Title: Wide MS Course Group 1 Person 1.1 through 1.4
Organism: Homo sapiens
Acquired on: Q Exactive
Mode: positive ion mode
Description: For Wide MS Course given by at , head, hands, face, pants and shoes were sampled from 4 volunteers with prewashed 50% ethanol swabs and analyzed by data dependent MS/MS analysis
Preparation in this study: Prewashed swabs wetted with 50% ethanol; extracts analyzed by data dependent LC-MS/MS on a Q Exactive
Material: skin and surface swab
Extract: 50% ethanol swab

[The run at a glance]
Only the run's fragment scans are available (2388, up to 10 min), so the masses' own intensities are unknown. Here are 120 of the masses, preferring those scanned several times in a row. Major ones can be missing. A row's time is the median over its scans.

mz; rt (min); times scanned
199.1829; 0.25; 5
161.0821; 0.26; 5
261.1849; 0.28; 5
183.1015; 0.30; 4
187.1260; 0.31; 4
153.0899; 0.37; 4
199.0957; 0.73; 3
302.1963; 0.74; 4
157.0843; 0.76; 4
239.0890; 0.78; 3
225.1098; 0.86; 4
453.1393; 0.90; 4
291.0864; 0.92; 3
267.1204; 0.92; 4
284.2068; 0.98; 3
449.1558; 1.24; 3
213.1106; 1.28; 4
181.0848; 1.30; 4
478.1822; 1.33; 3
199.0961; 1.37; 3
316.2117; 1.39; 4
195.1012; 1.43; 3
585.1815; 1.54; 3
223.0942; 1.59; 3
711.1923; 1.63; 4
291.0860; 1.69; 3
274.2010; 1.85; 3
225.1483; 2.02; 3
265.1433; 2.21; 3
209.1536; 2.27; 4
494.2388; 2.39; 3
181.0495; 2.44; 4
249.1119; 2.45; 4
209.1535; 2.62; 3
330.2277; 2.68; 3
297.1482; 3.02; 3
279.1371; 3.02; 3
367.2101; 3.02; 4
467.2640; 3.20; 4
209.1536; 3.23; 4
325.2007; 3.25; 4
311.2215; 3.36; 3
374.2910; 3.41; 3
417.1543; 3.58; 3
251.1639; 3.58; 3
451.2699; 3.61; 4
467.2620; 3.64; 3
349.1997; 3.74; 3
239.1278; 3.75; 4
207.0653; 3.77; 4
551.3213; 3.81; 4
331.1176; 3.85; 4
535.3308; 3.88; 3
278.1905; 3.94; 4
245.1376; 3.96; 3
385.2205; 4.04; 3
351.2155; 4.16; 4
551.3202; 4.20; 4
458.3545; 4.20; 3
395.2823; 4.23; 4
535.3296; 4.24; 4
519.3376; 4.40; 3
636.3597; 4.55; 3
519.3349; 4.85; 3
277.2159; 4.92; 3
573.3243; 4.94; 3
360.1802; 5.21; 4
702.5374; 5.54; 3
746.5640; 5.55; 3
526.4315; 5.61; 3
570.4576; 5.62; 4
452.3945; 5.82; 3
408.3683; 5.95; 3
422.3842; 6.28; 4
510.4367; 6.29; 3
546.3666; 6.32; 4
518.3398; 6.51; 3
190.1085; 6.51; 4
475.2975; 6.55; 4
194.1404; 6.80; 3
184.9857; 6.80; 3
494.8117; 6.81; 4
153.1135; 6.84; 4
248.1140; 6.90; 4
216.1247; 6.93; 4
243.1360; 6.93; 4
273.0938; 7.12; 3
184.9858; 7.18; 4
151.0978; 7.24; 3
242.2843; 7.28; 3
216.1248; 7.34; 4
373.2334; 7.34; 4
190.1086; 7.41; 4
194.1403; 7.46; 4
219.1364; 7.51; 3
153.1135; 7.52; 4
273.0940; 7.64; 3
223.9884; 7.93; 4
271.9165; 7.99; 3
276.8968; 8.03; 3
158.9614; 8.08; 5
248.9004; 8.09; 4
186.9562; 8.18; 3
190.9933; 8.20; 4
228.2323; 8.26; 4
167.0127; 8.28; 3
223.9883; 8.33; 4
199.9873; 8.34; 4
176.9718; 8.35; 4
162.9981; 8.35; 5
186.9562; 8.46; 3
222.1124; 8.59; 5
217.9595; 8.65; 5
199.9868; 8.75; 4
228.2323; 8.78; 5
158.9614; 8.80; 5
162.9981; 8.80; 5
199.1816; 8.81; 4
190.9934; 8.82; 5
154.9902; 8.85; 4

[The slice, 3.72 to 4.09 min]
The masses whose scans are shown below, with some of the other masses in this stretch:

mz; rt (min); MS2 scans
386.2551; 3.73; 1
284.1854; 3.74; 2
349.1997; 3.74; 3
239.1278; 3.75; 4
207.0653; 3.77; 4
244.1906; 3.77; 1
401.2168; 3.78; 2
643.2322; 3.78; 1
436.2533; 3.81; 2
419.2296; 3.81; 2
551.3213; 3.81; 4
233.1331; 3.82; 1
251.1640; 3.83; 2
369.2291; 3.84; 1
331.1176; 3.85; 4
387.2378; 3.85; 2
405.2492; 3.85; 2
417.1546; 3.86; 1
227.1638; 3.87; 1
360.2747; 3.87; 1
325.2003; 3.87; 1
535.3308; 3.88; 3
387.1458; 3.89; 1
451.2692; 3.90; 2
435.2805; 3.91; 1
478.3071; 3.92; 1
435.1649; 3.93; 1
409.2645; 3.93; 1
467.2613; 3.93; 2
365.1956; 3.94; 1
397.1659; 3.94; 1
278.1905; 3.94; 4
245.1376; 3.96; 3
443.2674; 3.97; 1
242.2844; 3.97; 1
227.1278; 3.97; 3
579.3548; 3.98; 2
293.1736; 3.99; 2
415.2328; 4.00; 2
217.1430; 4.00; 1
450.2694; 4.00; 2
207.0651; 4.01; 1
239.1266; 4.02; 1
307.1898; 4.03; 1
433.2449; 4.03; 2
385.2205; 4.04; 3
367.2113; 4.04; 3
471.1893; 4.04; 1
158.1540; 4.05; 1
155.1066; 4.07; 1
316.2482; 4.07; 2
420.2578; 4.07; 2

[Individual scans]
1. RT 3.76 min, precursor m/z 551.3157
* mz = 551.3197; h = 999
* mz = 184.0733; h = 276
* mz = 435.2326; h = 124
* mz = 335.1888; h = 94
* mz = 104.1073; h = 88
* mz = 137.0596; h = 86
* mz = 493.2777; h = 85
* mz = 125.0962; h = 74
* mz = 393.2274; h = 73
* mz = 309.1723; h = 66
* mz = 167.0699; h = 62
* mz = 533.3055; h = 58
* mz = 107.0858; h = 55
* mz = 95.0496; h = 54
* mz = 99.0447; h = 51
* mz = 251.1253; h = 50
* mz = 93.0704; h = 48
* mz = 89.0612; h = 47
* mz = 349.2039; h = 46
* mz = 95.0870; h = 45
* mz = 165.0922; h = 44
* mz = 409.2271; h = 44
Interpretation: Neutral losses: H2O to 533.3055. By mass alone: 107.0858 C8H11+, 104.1073 C5H14NO+, 99.0447 C5H7O2+, 95.0496 C6H7O+, 93.0704 C7H9+. Possible markers: 104.1073 (choline).

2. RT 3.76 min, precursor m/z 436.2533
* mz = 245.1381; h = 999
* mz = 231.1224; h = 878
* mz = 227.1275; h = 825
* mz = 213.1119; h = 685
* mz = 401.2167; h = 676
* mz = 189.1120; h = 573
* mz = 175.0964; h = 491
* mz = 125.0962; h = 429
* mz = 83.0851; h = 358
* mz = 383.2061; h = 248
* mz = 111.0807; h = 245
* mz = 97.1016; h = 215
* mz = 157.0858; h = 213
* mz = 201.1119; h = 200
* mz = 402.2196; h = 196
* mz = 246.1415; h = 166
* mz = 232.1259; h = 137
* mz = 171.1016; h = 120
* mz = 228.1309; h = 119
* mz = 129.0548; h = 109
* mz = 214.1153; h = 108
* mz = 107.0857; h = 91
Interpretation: Neutral losses: H2O + NH3 to 401.2167. Tentative composition C20H38NO9+.

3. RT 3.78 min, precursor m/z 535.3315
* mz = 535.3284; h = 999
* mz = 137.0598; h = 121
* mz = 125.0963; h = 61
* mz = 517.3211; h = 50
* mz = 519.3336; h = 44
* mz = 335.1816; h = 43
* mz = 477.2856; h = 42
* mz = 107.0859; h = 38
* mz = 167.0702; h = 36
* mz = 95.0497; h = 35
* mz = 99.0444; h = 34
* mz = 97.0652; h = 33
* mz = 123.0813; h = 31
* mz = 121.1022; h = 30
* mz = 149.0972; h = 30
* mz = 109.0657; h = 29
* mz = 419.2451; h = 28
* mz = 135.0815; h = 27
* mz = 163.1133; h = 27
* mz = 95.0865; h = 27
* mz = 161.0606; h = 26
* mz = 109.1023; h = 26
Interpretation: Neutral losses: H2O to 517.3211. By mass alone: 107.0859 C8H11+, 99.0444 C5H7O2+, 97.0652 C6H9O+, 95.0497 C6H7O+.

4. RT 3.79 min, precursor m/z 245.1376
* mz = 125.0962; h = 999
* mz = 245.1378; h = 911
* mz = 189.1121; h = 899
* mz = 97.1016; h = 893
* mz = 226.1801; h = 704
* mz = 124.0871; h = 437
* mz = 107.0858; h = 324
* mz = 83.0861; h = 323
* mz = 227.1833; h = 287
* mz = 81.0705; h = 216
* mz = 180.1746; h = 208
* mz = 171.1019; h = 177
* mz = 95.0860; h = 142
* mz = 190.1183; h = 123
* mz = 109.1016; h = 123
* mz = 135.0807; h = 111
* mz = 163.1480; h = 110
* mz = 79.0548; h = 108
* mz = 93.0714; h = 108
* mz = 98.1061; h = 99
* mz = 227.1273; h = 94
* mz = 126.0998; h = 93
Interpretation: Neutral losses: C6H10O5 to 83.0861. Tentative composition C12H21O5+.

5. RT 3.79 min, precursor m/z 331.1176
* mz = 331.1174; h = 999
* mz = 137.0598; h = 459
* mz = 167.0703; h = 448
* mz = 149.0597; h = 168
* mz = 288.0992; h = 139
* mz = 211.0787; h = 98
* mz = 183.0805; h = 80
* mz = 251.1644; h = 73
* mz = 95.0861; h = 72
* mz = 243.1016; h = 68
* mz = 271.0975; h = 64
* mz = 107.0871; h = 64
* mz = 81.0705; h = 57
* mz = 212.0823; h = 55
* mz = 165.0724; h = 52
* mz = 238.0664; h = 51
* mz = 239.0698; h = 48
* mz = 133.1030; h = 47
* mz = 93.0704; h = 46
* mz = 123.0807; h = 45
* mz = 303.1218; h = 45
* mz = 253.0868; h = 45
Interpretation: Neutral losses: C2H4O2 to 271.0975. C18H19O6+; most likely C18H18O6 as [M+H]+. No structure assigned.

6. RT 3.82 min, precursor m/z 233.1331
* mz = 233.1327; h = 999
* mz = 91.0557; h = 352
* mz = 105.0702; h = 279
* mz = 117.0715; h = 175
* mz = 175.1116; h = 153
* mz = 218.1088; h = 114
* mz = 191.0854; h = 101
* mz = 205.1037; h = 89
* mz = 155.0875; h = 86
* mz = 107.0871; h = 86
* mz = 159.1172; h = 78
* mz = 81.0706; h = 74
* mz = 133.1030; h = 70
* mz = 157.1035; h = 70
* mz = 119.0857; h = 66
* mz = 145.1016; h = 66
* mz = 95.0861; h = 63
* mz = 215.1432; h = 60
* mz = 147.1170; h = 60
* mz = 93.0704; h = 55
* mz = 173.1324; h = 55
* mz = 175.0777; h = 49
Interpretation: Neutral losses: C3H6 to 191.0854, C6H6 to 155.0875. Composition C18H17+; not identified further.

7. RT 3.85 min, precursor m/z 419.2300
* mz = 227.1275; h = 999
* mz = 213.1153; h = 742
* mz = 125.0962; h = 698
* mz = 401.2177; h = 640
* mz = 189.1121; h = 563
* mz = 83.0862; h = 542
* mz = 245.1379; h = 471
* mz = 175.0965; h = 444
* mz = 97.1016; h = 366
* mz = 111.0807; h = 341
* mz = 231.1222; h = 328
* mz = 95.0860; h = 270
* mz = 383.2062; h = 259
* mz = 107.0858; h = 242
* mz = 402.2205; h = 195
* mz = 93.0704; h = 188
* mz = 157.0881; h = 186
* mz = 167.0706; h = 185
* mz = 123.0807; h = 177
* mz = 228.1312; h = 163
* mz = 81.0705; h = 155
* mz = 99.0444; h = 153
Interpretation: By mass alone: 111.0807 C7H11O+, 107.0858 C8H11+, 97.1016 C7H13+, 95.0860 C7H11+, 83.0862 C6H11+. Tentative formulas, best first: C21H31N4O5+ 0.08.

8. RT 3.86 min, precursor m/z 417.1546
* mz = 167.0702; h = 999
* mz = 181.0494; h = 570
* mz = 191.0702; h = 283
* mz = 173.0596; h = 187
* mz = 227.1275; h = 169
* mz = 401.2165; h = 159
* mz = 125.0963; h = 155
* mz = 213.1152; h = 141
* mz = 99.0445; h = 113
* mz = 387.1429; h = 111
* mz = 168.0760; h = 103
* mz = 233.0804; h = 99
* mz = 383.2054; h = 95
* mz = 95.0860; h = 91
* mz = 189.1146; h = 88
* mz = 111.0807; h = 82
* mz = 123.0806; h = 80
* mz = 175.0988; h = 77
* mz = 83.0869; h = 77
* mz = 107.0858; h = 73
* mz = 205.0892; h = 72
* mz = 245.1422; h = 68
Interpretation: Tentative composition C22H25O8+. A better scan would help confirm this.

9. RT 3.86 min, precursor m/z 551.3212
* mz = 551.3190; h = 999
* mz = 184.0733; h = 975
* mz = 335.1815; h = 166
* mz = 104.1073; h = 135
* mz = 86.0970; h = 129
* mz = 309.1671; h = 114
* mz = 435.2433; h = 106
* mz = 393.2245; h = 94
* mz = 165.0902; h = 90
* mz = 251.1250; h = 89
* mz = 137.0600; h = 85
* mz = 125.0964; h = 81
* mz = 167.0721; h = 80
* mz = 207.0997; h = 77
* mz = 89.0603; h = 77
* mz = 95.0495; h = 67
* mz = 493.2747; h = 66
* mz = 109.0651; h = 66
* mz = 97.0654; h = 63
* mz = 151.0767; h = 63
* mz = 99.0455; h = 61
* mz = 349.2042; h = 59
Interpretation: By mass alone: 109.0651 C7H9O+, 104.1073 C5H14NO+, 95.0495 C6H7O+, 89.0603 C4H9O2+, 86.0970 C5H12N+.

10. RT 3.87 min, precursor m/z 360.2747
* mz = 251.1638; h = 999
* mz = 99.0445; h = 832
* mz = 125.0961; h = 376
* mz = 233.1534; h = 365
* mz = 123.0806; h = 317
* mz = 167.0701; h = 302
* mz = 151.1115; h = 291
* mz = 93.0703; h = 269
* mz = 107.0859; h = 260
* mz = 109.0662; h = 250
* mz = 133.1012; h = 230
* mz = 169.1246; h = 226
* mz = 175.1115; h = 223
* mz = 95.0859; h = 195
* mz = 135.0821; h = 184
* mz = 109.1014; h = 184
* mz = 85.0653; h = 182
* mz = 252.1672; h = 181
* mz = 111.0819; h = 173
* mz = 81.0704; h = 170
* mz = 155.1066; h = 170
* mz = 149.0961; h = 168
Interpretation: Tentative composition C19H38NO5+. This spectrum alone may not be enough to confirm it.

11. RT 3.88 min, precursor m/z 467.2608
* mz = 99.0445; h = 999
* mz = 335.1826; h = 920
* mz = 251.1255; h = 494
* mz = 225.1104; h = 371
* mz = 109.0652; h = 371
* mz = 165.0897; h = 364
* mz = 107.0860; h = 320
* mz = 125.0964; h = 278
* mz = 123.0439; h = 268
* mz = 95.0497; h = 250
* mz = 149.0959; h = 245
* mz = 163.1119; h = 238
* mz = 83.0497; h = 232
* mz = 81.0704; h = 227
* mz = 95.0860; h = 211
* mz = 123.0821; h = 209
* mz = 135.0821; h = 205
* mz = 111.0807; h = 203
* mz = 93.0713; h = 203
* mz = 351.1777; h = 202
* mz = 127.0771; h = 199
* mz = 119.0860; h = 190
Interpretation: By mass alone: 163.1119 C11H15O+, 109.0652 C7H9O+, 107.0860 C8H11+, 99.0445 C5H7O2+, 95.0497 C6H7O+.

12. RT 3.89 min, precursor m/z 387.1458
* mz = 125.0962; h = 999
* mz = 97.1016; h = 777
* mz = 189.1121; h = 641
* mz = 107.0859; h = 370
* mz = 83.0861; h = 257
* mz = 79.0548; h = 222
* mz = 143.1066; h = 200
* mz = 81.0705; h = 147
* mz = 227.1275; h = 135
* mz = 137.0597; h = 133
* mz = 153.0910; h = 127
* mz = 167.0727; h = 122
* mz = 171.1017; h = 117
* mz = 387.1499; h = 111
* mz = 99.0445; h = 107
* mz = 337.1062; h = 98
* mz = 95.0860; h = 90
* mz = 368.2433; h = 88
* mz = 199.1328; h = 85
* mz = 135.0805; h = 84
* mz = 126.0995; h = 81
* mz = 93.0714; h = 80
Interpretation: Tentative composition C21H23O7+. A better scan would help confirm this.

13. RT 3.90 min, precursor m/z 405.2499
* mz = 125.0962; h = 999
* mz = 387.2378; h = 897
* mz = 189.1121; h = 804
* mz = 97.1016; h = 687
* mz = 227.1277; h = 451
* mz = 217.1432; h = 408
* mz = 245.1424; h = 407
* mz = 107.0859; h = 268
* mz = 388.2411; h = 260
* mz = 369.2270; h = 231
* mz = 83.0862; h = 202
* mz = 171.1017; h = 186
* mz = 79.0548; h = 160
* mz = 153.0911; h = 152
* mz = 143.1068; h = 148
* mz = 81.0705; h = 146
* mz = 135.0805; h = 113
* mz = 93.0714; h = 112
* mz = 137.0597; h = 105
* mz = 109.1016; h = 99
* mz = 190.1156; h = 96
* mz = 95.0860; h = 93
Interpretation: Tentative composition C20H37O8+.

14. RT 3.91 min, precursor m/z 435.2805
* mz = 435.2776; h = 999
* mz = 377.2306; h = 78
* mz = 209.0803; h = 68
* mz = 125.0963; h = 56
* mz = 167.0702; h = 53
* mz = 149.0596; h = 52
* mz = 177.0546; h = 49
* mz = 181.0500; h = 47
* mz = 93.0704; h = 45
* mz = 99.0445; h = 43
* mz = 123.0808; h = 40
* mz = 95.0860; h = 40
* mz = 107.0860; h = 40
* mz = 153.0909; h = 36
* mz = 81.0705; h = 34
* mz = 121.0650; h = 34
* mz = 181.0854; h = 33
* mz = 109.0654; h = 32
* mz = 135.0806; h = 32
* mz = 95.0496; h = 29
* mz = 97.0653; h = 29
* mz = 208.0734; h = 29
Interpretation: By mass alone: 107.0860 C8H11+, 99.0445 C5H7O2+, 95.0860 C7H11+, 93.0704 C7H9+, 81.0705 C6H9+.

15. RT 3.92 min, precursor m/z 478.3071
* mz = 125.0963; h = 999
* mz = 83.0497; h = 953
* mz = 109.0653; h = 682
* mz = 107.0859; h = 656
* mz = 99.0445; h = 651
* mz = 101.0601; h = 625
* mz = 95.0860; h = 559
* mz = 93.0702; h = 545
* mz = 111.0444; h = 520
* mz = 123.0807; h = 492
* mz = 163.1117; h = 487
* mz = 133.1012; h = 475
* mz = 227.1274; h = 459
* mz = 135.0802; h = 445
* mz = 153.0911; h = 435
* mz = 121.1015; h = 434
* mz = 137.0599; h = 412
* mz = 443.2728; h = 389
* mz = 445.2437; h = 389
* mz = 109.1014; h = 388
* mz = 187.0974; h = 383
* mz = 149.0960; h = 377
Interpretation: By mass alone: 109.0653 C7H9O+, 107.0859 C8H11+, 101.0601 C5H9O2+, 99.0445 C5H7O2+, 83.0497 C5H7O+. Tentative formulas, best first: C27H45NO4P+ 0.74; C29H40N3O3+ 0.11. If right, neutral C27H44NO4P, [M+H]+.

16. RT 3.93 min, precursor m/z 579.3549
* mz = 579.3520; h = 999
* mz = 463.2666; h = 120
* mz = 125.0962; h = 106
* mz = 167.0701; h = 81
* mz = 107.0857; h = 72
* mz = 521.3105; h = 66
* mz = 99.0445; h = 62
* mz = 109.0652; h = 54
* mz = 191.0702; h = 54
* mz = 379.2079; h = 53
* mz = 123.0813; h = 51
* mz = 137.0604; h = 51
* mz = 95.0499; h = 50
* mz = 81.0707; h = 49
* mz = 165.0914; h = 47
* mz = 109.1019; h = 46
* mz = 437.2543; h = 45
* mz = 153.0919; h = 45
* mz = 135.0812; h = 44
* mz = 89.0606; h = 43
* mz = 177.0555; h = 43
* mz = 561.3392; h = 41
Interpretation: By mass alone: 137.0604 C8H9O2+, 109.0652 C7H9O+, 107.0857 C8H11+, 99.0445 C5H7O2+, 95.0499 C6H7O+.

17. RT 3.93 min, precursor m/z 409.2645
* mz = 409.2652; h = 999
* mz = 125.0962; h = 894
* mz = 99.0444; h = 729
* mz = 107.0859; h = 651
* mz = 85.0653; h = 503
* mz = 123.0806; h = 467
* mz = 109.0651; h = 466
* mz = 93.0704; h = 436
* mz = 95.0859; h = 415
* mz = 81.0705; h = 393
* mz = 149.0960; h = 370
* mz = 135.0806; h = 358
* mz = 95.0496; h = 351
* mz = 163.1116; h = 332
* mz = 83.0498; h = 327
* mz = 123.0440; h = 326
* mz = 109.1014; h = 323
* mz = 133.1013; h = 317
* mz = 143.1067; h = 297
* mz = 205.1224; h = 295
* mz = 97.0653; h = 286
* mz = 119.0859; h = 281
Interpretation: By mass alone: 109.0651 C7H9O+, 107.0859 C8H11+, 99.0444 C5H7O2+, 93.0704 C7H9+, 85.0653 C5H9O+.

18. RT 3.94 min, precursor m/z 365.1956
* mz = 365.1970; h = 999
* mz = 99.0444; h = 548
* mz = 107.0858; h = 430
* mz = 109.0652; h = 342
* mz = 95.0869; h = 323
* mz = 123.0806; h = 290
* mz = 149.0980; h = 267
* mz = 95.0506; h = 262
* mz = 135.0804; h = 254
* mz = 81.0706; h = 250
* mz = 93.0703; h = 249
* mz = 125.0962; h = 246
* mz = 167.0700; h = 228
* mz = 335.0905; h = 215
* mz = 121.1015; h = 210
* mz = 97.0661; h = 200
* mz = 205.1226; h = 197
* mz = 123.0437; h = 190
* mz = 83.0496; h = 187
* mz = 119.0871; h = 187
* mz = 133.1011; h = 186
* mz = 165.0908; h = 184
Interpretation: Tentative composition C20H29O6+. A better scan would help confirm this.

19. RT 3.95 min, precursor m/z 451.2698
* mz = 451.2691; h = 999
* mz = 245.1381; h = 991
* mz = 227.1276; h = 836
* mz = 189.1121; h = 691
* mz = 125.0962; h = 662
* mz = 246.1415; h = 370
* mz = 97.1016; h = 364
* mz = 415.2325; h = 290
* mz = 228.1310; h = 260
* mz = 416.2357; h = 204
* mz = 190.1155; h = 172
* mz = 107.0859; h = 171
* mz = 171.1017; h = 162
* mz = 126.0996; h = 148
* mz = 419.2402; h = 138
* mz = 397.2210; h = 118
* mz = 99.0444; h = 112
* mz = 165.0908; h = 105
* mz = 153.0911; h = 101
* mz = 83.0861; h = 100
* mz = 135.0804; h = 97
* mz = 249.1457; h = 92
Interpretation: By mass alone: 171.1017 C9H15O3+, 107.0859 C8H11+, 99.0444 C5H7O2+, 97.1016 C7H13+, 83.0861 C6H11+. Tentative formulas, best first: C25H39O7+ 0.86. If right, neutral C25H38O7, [M+H]+.

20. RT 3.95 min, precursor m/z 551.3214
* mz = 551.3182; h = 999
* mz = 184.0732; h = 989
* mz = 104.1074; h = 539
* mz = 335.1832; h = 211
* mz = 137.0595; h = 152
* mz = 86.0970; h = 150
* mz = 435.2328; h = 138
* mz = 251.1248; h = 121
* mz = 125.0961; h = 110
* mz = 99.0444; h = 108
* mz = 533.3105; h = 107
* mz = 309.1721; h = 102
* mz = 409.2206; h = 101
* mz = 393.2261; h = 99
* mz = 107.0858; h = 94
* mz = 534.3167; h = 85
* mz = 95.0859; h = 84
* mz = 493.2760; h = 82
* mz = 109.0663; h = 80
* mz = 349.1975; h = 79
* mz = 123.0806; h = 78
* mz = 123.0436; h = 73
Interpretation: Neutral losses: H2O to 533.3105. By mass alone: 107.0858 C8H11+, 104.1074 C5H14NO+, 99.0444 C5H7O2+, 95.0859 C7H11+, 86.0970 C5H12N+. Possible markers: 104.1074 (choline).

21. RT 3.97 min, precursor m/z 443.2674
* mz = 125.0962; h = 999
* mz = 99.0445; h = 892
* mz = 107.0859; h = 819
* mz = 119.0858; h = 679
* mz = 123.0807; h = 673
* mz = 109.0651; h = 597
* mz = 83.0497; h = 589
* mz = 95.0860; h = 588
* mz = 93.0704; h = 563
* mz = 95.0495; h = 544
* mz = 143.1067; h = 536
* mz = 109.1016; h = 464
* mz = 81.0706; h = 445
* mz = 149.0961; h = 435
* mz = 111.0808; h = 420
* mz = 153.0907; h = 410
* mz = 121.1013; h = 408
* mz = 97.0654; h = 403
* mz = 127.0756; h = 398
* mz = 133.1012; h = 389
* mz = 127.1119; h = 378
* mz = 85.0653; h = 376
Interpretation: By mass alone: 119.0858 C9H11+, 109.0651 C7H9O+, 107.0859 C8H11+, 99.0445 C5H7O2+, 83.0497 C5H7O+.

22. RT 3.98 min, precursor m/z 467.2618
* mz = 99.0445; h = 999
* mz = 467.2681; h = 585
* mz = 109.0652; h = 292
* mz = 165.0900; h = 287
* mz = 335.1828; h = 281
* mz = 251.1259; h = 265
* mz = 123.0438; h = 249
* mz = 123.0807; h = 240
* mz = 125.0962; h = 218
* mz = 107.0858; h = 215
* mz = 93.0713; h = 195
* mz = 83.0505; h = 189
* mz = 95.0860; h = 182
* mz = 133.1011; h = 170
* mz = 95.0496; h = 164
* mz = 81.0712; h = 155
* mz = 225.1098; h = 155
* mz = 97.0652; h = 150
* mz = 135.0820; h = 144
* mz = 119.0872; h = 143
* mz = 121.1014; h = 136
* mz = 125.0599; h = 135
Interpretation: By mass alone: 133.1011 C10H13+, 109.0652 C7H9O+, 107.0858 C8H11+, 99.0445 C5H7O2+, 95.0860 C7H11+.

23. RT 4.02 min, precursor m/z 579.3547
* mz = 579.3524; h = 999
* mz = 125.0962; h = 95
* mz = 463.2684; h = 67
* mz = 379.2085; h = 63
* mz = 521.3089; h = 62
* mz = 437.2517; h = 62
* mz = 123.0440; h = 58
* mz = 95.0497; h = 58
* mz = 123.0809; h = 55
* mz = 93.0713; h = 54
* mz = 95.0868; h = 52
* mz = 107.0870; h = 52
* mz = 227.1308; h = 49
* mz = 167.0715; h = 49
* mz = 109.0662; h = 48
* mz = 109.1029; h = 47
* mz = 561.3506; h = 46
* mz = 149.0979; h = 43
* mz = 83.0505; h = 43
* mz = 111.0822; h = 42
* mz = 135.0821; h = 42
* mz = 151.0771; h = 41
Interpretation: By mass alone: 123.0440 C7H7O2+, 95.0497 C6H7O+.

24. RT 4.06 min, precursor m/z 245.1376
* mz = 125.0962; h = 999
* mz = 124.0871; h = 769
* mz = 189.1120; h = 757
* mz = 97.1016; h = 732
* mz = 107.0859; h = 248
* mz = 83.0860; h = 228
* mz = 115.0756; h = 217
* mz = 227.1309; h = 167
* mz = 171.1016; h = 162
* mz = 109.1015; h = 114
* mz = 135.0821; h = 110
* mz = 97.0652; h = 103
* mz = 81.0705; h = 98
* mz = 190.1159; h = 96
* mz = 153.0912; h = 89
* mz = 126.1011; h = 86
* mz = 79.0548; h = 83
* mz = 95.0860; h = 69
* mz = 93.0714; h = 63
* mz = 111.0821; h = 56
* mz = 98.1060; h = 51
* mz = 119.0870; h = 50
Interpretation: Neutral losses: C6H10O5 to 83.0860. By mass alone: 124.0871 C6H10N3+, 115.0756 C6H11O2+, 107.0859 C8H11+, 97.1016 C7H13+, 83.0860 C6H11+.

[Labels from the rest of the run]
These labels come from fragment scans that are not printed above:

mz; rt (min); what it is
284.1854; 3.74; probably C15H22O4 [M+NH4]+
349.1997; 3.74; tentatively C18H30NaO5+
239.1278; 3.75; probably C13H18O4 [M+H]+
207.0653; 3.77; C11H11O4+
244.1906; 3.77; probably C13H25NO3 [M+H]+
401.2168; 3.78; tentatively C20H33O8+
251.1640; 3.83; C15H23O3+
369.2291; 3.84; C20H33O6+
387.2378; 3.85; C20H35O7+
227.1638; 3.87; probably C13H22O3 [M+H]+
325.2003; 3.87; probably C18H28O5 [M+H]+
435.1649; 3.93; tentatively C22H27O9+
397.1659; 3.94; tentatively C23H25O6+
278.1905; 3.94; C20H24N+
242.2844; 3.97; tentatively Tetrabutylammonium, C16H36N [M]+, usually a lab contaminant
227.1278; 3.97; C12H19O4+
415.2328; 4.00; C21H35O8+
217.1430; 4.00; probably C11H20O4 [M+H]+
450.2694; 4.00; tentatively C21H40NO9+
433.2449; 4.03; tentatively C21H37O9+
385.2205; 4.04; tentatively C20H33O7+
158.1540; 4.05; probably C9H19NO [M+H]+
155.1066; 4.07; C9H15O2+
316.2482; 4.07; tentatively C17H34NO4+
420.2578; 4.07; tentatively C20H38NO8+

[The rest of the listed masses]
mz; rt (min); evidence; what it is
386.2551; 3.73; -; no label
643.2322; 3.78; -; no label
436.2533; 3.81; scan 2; tentatively C20H38NO9+
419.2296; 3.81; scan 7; no label
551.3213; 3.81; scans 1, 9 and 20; no label
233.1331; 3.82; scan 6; probably C18H17+
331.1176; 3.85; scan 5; probably C18H18O6 [M+H]+
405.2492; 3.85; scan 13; tentatively C20H37O8+
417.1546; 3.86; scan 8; tentatively C22H25O8+
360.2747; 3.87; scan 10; tentatively C19H38NO5+
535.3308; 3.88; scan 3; no label
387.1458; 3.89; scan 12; tentatively C21H23O7+
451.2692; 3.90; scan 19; no label
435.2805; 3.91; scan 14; no label
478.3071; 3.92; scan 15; no label
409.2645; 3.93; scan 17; no label
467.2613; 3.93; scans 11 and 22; no label
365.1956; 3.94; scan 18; tentatively C20H29O6+
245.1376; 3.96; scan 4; tentatively C12H21O5+
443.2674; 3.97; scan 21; no label
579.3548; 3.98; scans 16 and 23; no label
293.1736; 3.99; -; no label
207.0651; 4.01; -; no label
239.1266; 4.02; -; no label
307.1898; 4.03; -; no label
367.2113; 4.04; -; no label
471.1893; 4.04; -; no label